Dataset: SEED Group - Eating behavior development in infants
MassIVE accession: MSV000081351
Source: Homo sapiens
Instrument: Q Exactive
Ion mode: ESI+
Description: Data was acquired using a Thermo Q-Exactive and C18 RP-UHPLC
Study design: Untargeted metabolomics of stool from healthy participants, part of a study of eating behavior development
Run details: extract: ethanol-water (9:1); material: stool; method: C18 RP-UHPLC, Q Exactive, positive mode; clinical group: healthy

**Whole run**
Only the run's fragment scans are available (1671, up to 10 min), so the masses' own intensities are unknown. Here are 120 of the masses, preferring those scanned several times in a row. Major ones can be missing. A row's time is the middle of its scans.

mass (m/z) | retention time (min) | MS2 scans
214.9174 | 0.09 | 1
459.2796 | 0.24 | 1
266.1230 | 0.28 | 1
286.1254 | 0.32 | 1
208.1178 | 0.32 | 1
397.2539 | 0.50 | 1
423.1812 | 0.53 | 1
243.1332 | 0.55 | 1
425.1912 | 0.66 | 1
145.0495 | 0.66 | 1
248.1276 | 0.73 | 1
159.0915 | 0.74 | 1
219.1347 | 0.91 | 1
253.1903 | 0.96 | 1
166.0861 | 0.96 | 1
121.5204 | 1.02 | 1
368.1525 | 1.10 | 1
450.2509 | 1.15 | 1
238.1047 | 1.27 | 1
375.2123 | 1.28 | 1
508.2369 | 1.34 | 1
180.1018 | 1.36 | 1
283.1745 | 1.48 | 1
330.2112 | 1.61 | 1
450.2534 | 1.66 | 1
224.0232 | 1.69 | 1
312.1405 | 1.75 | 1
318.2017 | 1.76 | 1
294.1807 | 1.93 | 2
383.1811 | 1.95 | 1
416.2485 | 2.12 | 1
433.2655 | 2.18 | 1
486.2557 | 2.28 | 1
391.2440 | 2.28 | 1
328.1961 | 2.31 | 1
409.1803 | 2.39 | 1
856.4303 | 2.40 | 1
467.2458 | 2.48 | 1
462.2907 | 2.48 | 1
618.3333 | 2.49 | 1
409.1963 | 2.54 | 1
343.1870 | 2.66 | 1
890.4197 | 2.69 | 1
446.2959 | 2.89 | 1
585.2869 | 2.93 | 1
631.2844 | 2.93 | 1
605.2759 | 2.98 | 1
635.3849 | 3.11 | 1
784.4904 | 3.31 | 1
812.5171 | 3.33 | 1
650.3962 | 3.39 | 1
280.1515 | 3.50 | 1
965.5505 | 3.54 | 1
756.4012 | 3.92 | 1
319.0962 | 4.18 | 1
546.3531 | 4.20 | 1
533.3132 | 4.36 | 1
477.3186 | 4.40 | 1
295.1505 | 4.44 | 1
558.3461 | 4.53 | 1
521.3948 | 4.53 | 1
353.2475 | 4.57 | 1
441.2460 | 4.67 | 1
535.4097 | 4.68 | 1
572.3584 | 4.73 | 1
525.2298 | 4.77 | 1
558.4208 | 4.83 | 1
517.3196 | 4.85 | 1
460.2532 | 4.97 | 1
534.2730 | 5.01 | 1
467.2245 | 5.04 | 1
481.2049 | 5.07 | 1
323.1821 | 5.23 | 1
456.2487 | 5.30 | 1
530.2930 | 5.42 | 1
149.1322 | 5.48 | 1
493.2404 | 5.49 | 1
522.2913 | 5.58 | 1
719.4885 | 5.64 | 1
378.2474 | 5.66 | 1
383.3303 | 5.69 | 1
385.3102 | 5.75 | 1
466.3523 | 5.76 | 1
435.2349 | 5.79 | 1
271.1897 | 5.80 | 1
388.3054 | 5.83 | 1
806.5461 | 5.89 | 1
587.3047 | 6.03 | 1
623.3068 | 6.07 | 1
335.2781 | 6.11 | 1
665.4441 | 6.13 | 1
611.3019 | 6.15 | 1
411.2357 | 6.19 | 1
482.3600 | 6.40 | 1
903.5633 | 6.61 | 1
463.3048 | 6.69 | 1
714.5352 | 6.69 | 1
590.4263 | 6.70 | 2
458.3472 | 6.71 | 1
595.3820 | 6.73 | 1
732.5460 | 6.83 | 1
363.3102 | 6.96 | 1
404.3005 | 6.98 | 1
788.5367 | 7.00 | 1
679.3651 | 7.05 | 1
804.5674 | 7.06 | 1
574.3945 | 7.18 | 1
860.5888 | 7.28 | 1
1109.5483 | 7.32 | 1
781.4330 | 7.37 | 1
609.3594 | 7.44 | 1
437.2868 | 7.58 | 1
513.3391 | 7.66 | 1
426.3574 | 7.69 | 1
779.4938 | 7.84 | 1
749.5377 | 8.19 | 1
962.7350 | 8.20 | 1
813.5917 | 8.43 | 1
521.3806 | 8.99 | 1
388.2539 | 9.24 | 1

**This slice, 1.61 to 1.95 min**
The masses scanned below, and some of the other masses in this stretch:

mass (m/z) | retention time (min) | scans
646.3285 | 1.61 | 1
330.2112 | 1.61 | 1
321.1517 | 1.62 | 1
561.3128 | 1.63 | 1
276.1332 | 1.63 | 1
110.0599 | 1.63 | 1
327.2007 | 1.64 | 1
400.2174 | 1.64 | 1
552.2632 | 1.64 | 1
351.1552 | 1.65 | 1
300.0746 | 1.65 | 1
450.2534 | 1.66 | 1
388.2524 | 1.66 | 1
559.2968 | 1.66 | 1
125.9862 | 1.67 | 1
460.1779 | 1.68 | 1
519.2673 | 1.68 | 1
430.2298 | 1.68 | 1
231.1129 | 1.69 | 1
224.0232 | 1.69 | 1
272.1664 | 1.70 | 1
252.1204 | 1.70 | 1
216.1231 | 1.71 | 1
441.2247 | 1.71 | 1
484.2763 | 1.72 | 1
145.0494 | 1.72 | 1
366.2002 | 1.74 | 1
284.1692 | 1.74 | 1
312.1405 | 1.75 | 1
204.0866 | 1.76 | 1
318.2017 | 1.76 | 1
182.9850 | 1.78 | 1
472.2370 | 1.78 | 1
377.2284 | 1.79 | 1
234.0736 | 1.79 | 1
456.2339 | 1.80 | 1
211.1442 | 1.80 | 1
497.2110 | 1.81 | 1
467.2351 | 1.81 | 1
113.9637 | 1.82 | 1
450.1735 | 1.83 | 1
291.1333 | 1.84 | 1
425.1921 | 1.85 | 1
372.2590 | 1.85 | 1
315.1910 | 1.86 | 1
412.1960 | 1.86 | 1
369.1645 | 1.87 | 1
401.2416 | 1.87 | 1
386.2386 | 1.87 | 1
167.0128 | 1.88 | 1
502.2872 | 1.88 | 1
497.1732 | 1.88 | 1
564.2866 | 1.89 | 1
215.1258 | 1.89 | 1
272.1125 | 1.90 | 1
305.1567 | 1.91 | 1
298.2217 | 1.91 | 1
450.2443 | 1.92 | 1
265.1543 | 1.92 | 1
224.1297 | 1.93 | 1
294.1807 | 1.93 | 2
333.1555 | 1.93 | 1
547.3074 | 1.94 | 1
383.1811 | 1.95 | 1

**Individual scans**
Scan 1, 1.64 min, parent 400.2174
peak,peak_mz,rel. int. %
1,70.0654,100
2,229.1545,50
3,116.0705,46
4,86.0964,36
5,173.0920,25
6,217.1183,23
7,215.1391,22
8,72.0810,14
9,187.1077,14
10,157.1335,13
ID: Tentative composition C17H30N5O6+.
Peak assignments:
- m/z 70.0654 C4H8N+
- m/z 72.0810 C4H10N+
- m/z 86.0964 C5H12N+
- m/z 116.0705 C5H10NO2+
- m/z 157.1335 C8H17N2O+
- m/z 173.0920 C7H13N2O3+
- m/z 187.1077 C8H15N2O3+
- m/z 215.1391 C10H19N2O3+ loss of C7H11N3O3
- m/z 217.1183 C9H17N2O4+ loss of C8H13N3O2
- m/z 229.1545 C11H21N2O3+ loss of C6H9N3O3

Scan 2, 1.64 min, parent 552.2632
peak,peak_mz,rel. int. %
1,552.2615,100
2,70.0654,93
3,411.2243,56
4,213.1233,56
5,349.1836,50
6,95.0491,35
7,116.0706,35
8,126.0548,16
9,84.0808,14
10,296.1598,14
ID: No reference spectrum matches. No formula scored well. Losses from the precursor: C8H13NO5 to 349.1836. Small ions: 126.0548 C6H8NO2+, 116.0706 C5H10NO2+, 95.0491 C6H7O+, 84.0808 C5H10N+, 70.0654 C4H8N+.

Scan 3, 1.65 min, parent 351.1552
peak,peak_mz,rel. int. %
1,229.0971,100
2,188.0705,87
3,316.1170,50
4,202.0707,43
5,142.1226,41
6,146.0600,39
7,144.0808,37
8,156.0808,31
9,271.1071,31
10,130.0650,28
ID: Ion C17H23N2O6+, likely [M+H]+ of C17H22N2O6; structure open.
Peak assignments:
- m/z 130.0650 C9H8N+
- m/z 142.1226 C8H16NO+
- m/z 144.0808 C10H10N+
- m/z 146.0600 C9H8NO+
- m/z 156.0808 C11H10N+ loss of C6H13NO6
- m/z 188.0705 C11H10NO2+ loss of C6H13NO4
- m/z 202.0707 C8H12NO5+ loss of C9H11NO
- m/z 229.0971 C13H13N2O2+ loss of C4H10O4
- m/z 271.1071 C15H15N2O3+
- m/z 316.1170 C17H18NO5+ loss of H2O + NH3

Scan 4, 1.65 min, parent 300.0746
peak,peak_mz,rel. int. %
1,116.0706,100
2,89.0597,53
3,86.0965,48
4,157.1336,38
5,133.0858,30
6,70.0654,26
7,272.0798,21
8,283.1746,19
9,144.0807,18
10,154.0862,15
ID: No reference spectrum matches. Candidate ion formulas, none certain: C9H18NO8S+, score 0.33; C12H15ClN3O4+, score 0.13. Losses from the precursor: CO to 272.0798. Small ions: 154.0862 C8H12NO2+, 144.0807 C10H10N+, 116.0706 C5H10NO2+, 89.0597 C4H9O2+, 86.0965 C5H12N+, 70.0654 C4H8N+.

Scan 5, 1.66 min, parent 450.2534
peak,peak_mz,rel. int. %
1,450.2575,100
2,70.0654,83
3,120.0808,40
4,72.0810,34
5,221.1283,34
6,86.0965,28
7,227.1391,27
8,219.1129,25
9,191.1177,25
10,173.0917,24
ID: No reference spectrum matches. No formula scored well. Small ions: 173.0917 C7H13N2O3+, 120.0808 C8H10N+, 86.0965 C5H12N+, 72.0810 C4H10N+, 70.0654 C4H8N+.

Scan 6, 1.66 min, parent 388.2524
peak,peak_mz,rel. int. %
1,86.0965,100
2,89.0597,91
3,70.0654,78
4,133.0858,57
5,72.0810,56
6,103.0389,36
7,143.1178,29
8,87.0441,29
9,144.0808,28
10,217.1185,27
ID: Tentative composition C16H38NO9+. A better scan would help confirm this.
Peak assignments:
- m/z 87.0441 C4H7O2+
- m/z 89.0597 C4H9O2+
- m/z 103.0389 C4H7O3+

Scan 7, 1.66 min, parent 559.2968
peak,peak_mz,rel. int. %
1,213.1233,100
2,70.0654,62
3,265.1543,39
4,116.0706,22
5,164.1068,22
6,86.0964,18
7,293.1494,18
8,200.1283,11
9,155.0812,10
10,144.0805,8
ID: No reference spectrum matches. Candidate ion formulas, none certain: C25H43N4O10+, score 0.11. Small ions: 144.0805 C10H10N+, 116.0706 C5H10NO2+, 86.0964 C5H12N+, 70.0654 C4H8N+.

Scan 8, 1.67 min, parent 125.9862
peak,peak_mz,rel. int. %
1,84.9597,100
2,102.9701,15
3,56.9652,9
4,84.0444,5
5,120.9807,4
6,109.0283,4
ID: Reads as calcium adduct ion (CaC3H4NO2+).

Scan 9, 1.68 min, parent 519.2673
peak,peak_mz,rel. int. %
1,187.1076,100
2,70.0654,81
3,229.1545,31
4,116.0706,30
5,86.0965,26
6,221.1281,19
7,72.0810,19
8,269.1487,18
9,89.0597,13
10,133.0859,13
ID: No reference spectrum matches. Candidate ion formulas, none certain: C25H40N2NaO8+, score 0.16. Small ions: 116.0706 C5H10NO2+, 89.0597 C4H9O2+, 86.0965 C5H12N+, 72.0810 C4H10N+, 70.0654 C4H8N+.

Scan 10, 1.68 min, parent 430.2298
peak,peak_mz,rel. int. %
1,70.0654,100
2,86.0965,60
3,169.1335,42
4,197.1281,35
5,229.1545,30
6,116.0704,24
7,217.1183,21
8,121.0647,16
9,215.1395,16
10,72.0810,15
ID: Tentative composition C18H32N5O7+. A better scan would help confirm this.
Peak assignments:
- m/z 70.0654 C4H8N+
- m/z 72.0810 C4H10N+
- m/z 86.0965 C5H12N+
- m/z 116.0704 C5H10NO2+
- m/z 121.0647 C8H9O+
- m/z 169.1335 C9H17N2O+
- m/z 197.1281 C10H17N2O2+
- m/z 215.1395 C10H19N2O3+
- m/z 217.1183 C9H17N2O4+
- m/z 229.1545 C11H21N2O3+

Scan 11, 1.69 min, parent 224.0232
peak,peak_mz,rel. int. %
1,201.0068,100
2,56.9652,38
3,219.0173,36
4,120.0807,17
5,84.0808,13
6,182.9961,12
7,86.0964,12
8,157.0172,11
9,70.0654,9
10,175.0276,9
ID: Reads as calcium adduct ion (CaC8H10NO4+).

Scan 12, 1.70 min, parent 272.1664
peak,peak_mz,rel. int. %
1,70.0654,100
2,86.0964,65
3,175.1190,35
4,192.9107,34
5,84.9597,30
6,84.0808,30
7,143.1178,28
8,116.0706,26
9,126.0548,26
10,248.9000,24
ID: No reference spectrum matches. No formula scored well. Small ions: 126.0548 C6H8NO2+, 116.0706 C5H10NO2+, 86.0964 C5H12N+, 84.0808 C5H10N+, 70.0654 C4H8N+.

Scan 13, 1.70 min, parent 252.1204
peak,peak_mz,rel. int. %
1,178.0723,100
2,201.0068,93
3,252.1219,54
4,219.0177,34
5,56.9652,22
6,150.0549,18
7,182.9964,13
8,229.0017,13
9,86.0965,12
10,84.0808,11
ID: Ion formula C11H19NNaO4+; adduct and structure open. Another ion of the same compound would help confirm this. Some main peaks are unassigned, so the spectrum may be mixed.

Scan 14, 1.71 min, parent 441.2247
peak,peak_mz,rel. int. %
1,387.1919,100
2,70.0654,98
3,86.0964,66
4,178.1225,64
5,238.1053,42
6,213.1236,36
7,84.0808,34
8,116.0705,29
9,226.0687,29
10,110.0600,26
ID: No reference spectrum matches. Candidate ion formulas, none certain: C21H33N2O8+, score 0.10. Losses from the precursor: 3 H2O to 387.1919. Small ions: 116.0705 C5H10NO2+, 110.0600 C6H8NO+, 86.0964 C5H12N+, 84.0808 C5H10N+, 70.0654 C4H8N+.

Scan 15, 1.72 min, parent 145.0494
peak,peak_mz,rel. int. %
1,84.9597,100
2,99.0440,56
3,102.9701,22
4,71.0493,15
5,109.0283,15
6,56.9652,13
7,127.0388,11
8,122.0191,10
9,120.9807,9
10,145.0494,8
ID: Tentative composition C6H9O4+. Some main peaks are unassigned, so the spectrum may be mixed.

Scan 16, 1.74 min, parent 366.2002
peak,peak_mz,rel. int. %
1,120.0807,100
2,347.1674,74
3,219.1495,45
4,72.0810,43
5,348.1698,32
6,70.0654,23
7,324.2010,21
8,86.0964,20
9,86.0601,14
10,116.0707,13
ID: Ion C18H28N3O5+, likely [M+H]+ of C18H27N3O5; structure open.
Peak assignments:
- m/z 70.0654 C4H8N+
- m/z 72.0810 C4H10N+
- m/z 86.0601 C4H8NO+
- m/z 86.0964 C5H12N+
- m/z 116.0707 C5H10NO2+
- m/z 120.0807 C8H10N+
- m/z 219.1495 C13H19N2O+ loss of C5H9NO4

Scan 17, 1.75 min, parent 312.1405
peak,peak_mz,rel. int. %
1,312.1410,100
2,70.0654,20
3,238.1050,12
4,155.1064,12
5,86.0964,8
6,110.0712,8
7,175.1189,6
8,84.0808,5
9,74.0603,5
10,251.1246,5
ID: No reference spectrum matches. Candidate ion formulas, none certain: C10H22N3O8+, score 0.52. Top candidate: [M+H]+ of C10H21N3O8. If C10H22N3O8+: assigned product ions: 251.1246 C9H19N2O6+, 155.1064 C9H15O2+, 110.0712 C5H8N3+, 86.0964 C5H12N+, 84.0808 C5H10N+, 74.0603 C3H8NO+, 70.0654 C4H8N+.

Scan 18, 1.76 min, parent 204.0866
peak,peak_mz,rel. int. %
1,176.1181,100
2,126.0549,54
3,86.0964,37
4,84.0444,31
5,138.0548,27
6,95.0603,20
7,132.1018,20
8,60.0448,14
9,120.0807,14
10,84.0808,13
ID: Ion formula C8H14NO5+; adduct and structure open.
Possible structures (probability):
- N-acetylglucosamine, CC(=O)NC1C(O)OC(CO)C(O)C1O as [M+H-H2O]+, p=10%
- N-Acetyl-D-Mannosamine, CC(=O)NC(C=O)C(O)C(O)C(O)CO as [M+H-H2O]+, p=9%
- CC1=NC2C(O1)OC(CO)C(O)C2O as [M+H]+, p=5%
- 2-Acetamidoglucal, CC(=O)NC1=COC(CO)C(O)C1O as [M+H]+, p=4%
- not listed, p=72%
Peak assignments:
- m/z 60.0448 C2H6NO+ loss of C6H8O4
- m/z 84.0444 C4H6NO+ loss of C4H8O4
- m/z 84.0808 C5H10N+ loss of C3H4O5
- m/z 86.0964 C5H12N+ loss of C3H2O5
- m/z 126.0549 C6H8NO2+ loss of C2H6O3
- m/z 132.1018 C6H14NO2+ loss of C2O3
- m/z 138.0548 C7H8NO2+

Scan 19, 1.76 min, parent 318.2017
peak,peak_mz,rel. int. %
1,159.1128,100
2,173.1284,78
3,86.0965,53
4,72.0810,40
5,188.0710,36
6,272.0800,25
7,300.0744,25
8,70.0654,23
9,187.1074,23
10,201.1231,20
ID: Ion C14H28N3O5+, likely [M+H]+ of C14H27N3O5; structure open. Class: Carboxylic acids and derivatives.
Possible structures for C14H27N3O5 [M+H]+ (probability):
- Ser-Val-Ile, CCC(C)C(NC(=O)C(NC(=O)C(N)CO)C(C)C)C(=O)O, p=20%
- Ser-Val-Leu, CC(C)CC(NC(=O)C(NC(=O)C(N)CO)C(C)C)C(=O)O, p=15%
- Ser-Leu-Val, CC(C)CC(NC(=O)C(N)CO)C(=O)NC(C(=O)O)C(C)C, p=7%
- not listed, p=58%
Peak assignments:
- m/z 70.0654 C4H8N+
- m/z 72.0810 C4H10N+
- m/z 86.0965 C5H12N+
- m/z 159.1128 C7H15N2O2+ loss of C7H13NO3
- m/z 173.1284 C8H17N2O2+ loss of C6H11NO3
- m/z 187.1074 C8H15N2O3+ loss of C6H13NO2
- m/z 201.1231 C9H17N2O3+ loss of C5H11NO2

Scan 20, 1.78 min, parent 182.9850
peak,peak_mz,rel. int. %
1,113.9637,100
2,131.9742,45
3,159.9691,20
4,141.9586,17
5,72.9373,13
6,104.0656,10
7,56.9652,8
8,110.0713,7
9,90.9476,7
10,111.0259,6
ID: Likely inorganic or metal-containing ion.

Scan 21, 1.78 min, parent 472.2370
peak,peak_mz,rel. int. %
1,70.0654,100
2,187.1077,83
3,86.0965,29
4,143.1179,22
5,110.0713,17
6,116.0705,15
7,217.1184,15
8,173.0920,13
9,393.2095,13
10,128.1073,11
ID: Ion C20H34N5O8+, likely [M+H]+ of C20H33N5O8; structure open.
Peak assignments:
- m/z 70.0654 C4H8N+
- m/z 86.0965 C5H12N+
- m/z 110.0713 C5H8N3+
- m/z 116.0705 C5H10NO2+
- m/z 128.1073 C7H14NO+
- m/z 143.1179 C7H15N2O+
- m/z 173.0920 C7H13N2O3+
- m/z 187.1077 C8H15N2O3+
- m/z 217.1184 C9H17N2O4+

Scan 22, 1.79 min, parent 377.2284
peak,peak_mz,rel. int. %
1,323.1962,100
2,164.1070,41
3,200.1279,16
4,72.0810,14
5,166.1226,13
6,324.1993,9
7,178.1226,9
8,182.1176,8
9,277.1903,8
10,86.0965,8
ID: Ion C17H33N2O7+, likely [M+H]+ of C17H32N2O7; structure open.
Peak assignments:
- m/z 72.0810 C4H10N+
- m/z 86.0965 C5H12N+
- m/z 164.1070 C10H14NO+
- m/z 166.1226 C10H16NO+
- m/z 178.1226 C11H16NO+
- m/z 182.1176 C10H16NO2+ loss of C7H17NO5
- m/z 200.1279 C10H18NO3+ loss of C7H15NO4
- m/z 277.1903 C16H25N2O2+
- m/z 323.1962 C17H27N2O4+ loss of 3 H2O

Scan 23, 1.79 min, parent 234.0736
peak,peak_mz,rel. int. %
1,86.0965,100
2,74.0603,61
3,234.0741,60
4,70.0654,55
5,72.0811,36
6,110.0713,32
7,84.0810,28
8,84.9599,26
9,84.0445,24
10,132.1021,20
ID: Tentative composition C10H13NNaO4+.
Peak assignments:
- m/z 70.0654 C4H8N+ loss of C6H5NaO4
- m/z 72.0811 C4H10N+ loss of C6H3NaO4
- m/z 74.0603 C3H8NO+ loss of C7H5NaO3
- m/z 84.0445 C4H6NO+ loss of C6H7NaO3
- m/z 84.0810 C5H10N+ loss of C5H3NaO4
- m/z 234.0741 C10H13NNaO4+ precursor

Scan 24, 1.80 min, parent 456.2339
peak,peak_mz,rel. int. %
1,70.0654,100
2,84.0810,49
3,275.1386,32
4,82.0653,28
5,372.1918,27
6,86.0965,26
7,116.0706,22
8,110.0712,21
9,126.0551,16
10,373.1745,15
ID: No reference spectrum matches. Candidate ion formulas, none certain: C21H34N3O8+, score 0.79. Top candidate: [M+H]+ of C21H33N3O8. If C21H34N3O8+: fragment formulas: 373.1745 C20H25N2O5+, 372.1918 C20H26N3O4+, 275.1386 C15H19N2O3+, 126.0551 C6H8NO2+, 116.0706 C5H10NO2+, 110.0712 C5H8N3+, 86.0965 C5H12N+, 84.0810 C5H10N+, 82.0653 C5H8N+, 70.0654 C4H8N+.

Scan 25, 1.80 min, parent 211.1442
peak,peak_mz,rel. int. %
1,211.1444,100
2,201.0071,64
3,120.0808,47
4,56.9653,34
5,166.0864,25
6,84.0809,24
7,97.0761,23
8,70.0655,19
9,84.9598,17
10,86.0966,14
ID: Ion formula C11H19N2O2+; adduct and structure open.
Peak assignments:
- m/z 70.0655 C4H8N+ loss of C7H11NO2
- m/z 84.0809 C5H10N+ loss of C6H9NO2
- m/z 86.0966 C5H12N+ loss of C6H7NO2
- m/z 97.0761 C5H9N2+ loss of C6H10O2
- m/z 120.0808 C8H10N+ loss of C3H9NO2
- m/z 166.0864 C9H12NO2+ loss of C2H7N
- m/z 211.1444 C11H19N2O2+ precursor

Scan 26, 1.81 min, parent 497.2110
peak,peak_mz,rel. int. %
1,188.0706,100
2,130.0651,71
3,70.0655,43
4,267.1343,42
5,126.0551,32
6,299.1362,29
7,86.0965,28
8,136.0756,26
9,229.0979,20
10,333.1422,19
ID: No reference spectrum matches. No formula scored well. Small ions: 136.0756 C8H10NO+, 130.0651 C9H8N+, 126.0551 C6H8NO2+, 86.0965 C5H12N+, 70.0655 C4H8N+.

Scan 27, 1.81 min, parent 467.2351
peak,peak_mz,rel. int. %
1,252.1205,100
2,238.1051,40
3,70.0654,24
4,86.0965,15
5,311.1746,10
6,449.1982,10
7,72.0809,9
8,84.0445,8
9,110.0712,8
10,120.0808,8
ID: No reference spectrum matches. Candidate ion formulas, none certain: C18H35N4O10+, score 0.10. Small ions: 120.0808 C8H10N+, 110.0712 C5H8N3+, 86.0965 C5H12N+, 84.0445 C4H6NO+, 72.0809 C4H10N+, 70.0654 C4H8N+.

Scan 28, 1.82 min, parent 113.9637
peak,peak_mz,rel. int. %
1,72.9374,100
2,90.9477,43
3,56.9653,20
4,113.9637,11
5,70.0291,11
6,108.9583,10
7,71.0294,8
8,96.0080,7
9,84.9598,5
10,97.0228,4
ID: Reads as iron adduct ion (FeC2H4NO+).

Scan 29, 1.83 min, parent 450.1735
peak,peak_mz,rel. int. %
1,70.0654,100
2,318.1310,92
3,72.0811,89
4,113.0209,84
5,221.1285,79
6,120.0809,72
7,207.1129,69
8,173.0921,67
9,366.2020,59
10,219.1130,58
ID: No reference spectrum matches. Candidate ion formulas, none certain: C18H24N7O7+, score 0.10. Losses from the precursor: C5H8O4 to 318.1310. Small ions: 173.0921 C7H13N2O3+, 120.0809 C8H10N+, 72.0811 C4H10N+, 70.0654 C4H8N+.

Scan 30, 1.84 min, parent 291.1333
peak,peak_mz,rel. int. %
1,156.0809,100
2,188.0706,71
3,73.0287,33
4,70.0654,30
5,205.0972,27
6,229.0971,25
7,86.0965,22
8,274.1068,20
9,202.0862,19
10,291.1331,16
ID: Reads as calcium adduct ion (CaC9H23N4O4+).

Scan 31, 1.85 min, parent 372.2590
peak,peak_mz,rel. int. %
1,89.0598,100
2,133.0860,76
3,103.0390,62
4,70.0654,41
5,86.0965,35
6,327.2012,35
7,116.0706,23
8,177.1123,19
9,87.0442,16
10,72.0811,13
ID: Tentative composition C16H38NO8+.
Peak assignments:
- m/z 87.0442 C4H7O2+
- m/z 89.0598 C4H9O2+
- m/z 103.0390 C4H7O3+
- m/z 177.1123 C8H17O4+
- m/z 327.2012 C14H31O8+ loss of C2H7N

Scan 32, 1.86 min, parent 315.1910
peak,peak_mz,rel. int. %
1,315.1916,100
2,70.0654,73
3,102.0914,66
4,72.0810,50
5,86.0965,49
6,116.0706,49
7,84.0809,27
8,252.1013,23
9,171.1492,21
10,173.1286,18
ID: Ion C15H27N2O5+, likely [M+H]+ of C15H26N2O5; structure open.
Possible structures for C15H26N2O5 [M+H]+ (probability):
- CC(C)C(NC(=O)C1CCCN1C(=O)OC(C)(C)C)C(=O)O, p=7%
- CC(C)C(NC(=O)OC(C)(C)C)C(=O)N1CCCC1C(=O)O, p=6%
- not listed, p=87%
Peak assignments:
- m/z 70.0654 C4H8N+
- m/z 72.0810 C4H10N+
- m/z 84.0809 C5H10N+
- m/z 86.0965 C5H12N+
- m/z 102.0914 C5H12NO+
- m/z 116.0706 C5H10NO2+ loss of C10H17NO3
- m/z 171.1492 C9H19N2O+ loss of C6H8O4
- m/z 173.1286 C8H17N2O2+ loss of C7H10O3
- m/z 315.1916 C15H27N2O5+ precursor

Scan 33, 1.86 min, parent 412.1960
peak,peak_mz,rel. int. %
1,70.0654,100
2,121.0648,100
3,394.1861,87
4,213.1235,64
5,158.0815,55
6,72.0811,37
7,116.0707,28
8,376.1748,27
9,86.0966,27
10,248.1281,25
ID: Ion C20H30NO8+, likely [M+H]+ of C20H29NO8; structure open.
Peak assignments:
- m/z 70.0654 C4H8N+
- m/z 72.0811 C4H10N+
- m/z 86.0966 C5H12N+
- m/z 116.0707 C5H10NO2+
- m/z 121.0648 C8H9O+
- m/z 158.0815 C7H12NO3+
- m/z 248.1281 C14H18NO3+ loss of C6H12O5
- m/z 376.1748 C20H26NO6+ loss of 2 H2O
- m/z 394.1861 C20H28NO7+ loss of H2O

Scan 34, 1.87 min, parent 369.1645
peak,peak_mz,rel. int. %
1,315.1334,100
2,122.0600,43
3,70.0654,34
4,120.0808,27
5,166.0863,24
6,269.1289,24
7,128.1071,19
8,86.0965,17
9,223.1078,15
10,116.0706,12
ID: Tentative composition C17H25N2O7+. This spectrum alone may not be enough to confirm it.
Peak assignments:
- m/z 70.0654 C4H8N+
- m/z 86.0965 C5H12N+
- m/z 116.0706 C5H10NO2+
- m/z 120.0808 C8H10N+
- m/z 122.0600 C7H8NO+
- m/z 128.1071 C7H14NO+
- m/z 166.0863 C9H12NO2+
- m/z 223.1078 C11H15N2O3+ loss of C6H10O4
- m/z 269.1289 C16H17N2O2+
- m/z 315.1334 C17H19N2O4+ loss of 3 H2O

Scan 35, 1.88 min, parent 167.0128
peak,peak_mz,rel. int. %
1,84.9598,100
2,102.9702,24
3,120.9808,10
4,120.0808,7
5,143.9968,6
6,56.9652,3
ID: Reads as calcium adduct ion (CaC5H7N2O2+).

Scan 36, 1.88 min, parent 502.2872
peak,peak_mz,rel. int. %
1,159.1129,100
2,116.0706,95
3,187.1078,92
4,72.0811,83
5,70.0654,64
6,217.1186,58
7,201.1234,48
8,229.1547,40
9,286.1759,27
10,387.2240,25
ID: Tentatively CC(C)C(NC(=O)C(N)CO)C(=O)NC(C(=O)NC(C(=O)N1CCCC1C(=O)O)C(C)O)C(C)C or a related isomer (C22H39N5O8, [M+H]+). Class: Carboxylic acids and derivatives.
Possible structures for C22H39N5O8 [M+H]+ (probability):
- CC(C)C(NC(=O)C(N)CO)C(=O)NC(C(=O)NC(C(=O)N1CCCC1C(=O)O)C(C)O)C(C)C, p=16%
- not listed, p=84%
Peak assignments:
- m/z 70.0654 C4H8N+
- m/z 72.0811 C4H10N+
- m/z 116.0706 C5H10NO2+
- m/z 159.1129 C7H15N2O2+
- m/z 187.1078 C8H15N2O3+
- m/z 201.1234 C9H17N2O3+
- m/z 217.1186 C9H17N2O4+
- m/z 229.1547 C11H21N2O3+
- m/z 286.1759 C13H24N3O4+
- m/z 387.2240 C17H31N4O6+ loss of C5H9NO2

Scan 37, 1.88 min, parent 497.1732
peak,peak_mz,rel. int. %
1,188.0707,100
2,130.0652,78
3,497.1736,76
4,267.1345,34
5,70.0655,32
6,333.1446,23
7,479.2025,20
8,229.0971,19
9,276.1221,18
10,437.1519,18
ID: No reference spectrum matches. Candidate ion formulas, none certain: C26H29N2O6S+, score 0.18. Losses from the precursor: C2H4O2 to 437.1519. Small ions: 130.0652 C9H8N+, 70.0655 C4H8N+.

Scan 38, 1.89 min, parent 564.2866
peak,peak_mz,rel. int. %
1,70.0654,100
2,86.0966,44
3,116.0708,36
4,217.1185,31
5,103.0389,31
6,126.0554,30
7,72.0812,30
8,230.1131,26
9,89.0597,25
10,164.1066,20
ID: Ion C23H42N5O11+, likely [M+H]+ of C23H41N5O11; structure open. A better scan would help confirm this.
Peak assignments:
- m/z 70.0654 C4H8N+
- m/z 72.0812 C4H10N+
- m/z 86.0966 C5H12N+
- m/z 89.0597 C4H9O2+
- m/z 103.0389 C4H7O3+
- m/z 116.0708 C5H10NO2+
- m/z 126.0554 C6H8NO2+
- m/z 164.1066 C10H14NO+
- m/z 217.1185 C9H17N2O4+
- m/z 230.1131 C9H16N3O4+

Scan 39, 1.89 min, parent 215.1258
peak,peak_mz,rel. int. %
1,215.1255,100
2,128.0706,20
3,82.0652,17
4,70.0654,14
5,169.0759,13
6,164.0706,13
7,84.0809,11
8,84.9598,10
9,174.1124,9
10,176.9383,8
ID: Likely inorganic or metal-containing ion. A better scan would help confirm this.

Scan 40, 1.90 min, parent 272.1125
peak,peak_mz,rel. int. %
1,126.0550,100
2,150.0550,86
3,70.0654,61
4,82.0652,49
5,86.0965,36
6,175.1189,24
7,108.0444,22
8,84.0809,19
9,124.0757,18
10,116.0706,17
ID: Ion C12H18NO6+, likely [M+H]+ of C12H17NO6; structure open.
Peak assignments:
- m/z 70.0654 C4H8N+
- m/z 82.0652 C5H8N+ loss of C7H10O6
- m/z 84.0809 C5H10N+ loss of C7H8O6
- m/z 86.0965 C5H12N+ loss of C7H6O6
- m/z 108.0444 C6H6NO+ loss of C6H12O5
- m/z 116.0706 C5H10NO2+ loss of C7H8O4
- m/z 124.0757 C7H10NO+ loss of C5H8O5
- m/z 126.0550 C6H8NO2+ loss of C6H10O4
- m/z 150.0550 C8H8NO2+ loss of C4H10O4

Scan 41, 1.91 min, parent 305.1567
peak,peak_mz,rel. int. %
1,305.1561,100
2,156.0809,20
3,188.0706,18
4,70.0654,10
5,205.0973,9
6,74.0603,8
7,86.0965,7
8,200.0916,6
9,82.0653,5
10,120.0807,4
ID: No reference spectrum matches. No formula scored well. Small ions: 120.0807 C8H10N+, 86.0965 C5H12N+, 82.0653 C5H8N+, 74.0603 C3H8NO+, 70.0654 C4H8N+.

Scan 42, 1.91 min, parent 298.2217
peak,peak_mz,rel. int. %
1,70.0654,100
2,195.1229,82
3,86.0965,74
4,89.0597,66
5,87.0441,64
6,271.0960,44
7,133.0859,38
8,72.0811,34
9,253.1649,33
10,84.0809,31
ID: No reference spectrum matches. No formula scored well. Losses from the precursor: C2H7N to 253.1649. Small ions: 89.0597 C4H9O2+, 87.0441 C4H7O2+, 86.0965 C5H12N+, 84.0809 C5H10N+, 72.0811 C4H10N+, 70.0654 C4H8N+.

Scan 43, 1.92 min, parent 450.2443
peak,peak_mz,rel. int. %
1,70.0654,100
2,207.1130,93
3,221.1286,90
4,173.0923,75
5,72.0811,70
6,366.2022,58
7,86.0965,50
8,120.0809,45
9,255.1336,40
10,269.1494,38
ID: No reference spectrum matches. Candidate ion formulas, none certain: C19H36N3O9+, score 0.14. Small ions: 173.0923 C7H13N2O3+, 120.0809 C8H10N+, 86.0965 C5H12N+, 72.0811 C4H10N+, 70.0654 C4H8N+.

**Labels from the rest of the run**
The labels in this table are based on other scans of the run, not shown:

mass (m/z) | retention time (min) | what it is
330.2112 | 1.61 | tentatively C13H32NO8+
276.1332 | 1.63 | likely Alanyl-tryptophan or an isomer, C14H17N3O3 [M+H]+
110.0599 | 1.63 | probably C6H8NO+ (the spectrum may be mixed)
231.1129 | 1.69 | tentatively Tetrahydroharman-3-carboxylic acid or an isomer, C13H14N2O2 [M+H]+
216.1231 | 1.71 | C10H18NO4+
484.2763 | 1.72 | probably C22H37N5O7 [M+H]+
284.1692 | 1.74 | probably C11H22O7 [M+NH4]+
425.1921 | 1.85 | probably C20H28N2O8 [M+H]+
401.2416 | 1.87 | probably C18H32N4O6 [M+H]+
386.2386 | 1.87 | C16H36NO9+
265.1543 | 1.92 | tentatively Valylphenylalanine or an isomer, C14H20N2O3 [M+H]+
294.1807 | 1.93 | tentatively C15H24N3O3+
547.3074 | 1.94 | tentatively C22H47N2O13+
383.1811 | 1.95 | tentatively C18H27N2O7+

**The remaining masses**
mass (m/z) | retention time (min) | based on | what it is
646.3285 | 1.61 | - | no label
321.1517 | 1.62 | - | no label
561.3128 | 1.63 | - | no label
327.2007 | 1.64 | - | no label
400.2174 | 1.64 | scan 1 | tentatively C17H30N5O6+
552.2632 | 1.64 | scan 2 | no label
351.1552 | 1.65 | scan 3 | probably C17H22N2O6 [M+H]+
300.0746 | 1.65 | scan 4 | no label
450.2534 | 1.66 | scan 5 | no label
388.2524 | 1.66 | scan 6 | tentatively C16H38NO9+
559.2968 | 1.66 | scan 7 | no label
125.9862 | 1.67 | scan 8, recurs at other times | probably a calcium adduct ion (perhaps background, or a peak's tail)
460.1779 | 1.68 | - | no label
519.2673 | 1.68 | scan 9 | no label
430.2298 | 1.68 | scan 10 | tentatively C18H32N5O7+
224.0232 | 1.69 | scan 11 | probably a calcium adduct ion
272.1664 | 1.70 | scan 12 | no label
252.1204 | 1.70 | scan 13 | probably C11H19NNaO4+ (the spectrum may be mixed)
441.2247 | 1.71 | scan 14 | no label
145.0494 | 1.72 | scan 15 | tentatively C6H9O4+ (the spectrum may be mixed)
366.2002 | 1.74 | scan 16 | probably C18H27N3O5 [M+H]+
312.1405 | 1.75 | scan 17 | no label
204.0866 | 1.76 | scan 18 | C8H14NO5+
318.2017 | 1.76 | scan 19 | probably C14H27N3O5 [M+H]+
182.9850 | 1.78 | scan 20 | probably an inorganic or metal-containing ion
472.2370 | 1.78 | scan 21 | probably C20H33N5O8 [M+H]+
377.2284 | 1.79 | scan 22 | probably C17H32N2O7 [M+H]+
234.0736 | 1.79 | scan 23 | tentatively C10H13NNaO4+
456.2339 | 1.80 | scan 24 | no label
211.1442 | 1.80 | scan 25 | C11H19N2O2+
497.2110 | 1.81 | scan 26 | no label
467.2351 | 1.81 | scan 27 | no label
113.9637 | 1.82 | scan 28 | probably an iron adduct ion
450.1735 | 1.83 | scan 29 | no label
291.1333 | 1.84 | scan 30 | probably a calcium adduct ion
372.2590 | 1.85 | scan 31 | tentatively C16H38NO8+
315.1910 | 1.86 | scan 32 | probably C15H26N2O5 [M+H]+
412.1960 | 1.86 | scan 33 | probably C20H29NO8 [M+H]+
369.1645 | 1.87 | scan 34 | tentatively C17H25N2O7+
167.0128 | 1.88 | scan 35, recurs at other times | probably a calcium adduct ion (perhaps background, or a peak's tail)
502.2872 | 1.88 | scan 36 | tentatively CC(C)C(NC(=O)C(N)CO)C(=O)NC(C(=O)NC(C(=O)N1CCCC1C(=O)O)C(C)O)C(C)C or an isomer, C22H39N5O8 [M+H]+
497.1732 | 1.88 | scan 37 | no label
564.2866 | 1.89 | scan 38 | probably C23H41N5O11 [M+H]+
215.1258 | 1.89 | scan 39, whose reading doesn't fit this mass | no label
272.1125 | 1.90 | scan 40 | probably C12H17NO6 [M+H]+
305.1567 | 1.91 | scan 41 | no label
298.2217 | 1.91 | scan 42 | no label
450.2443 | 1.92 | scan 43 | no label
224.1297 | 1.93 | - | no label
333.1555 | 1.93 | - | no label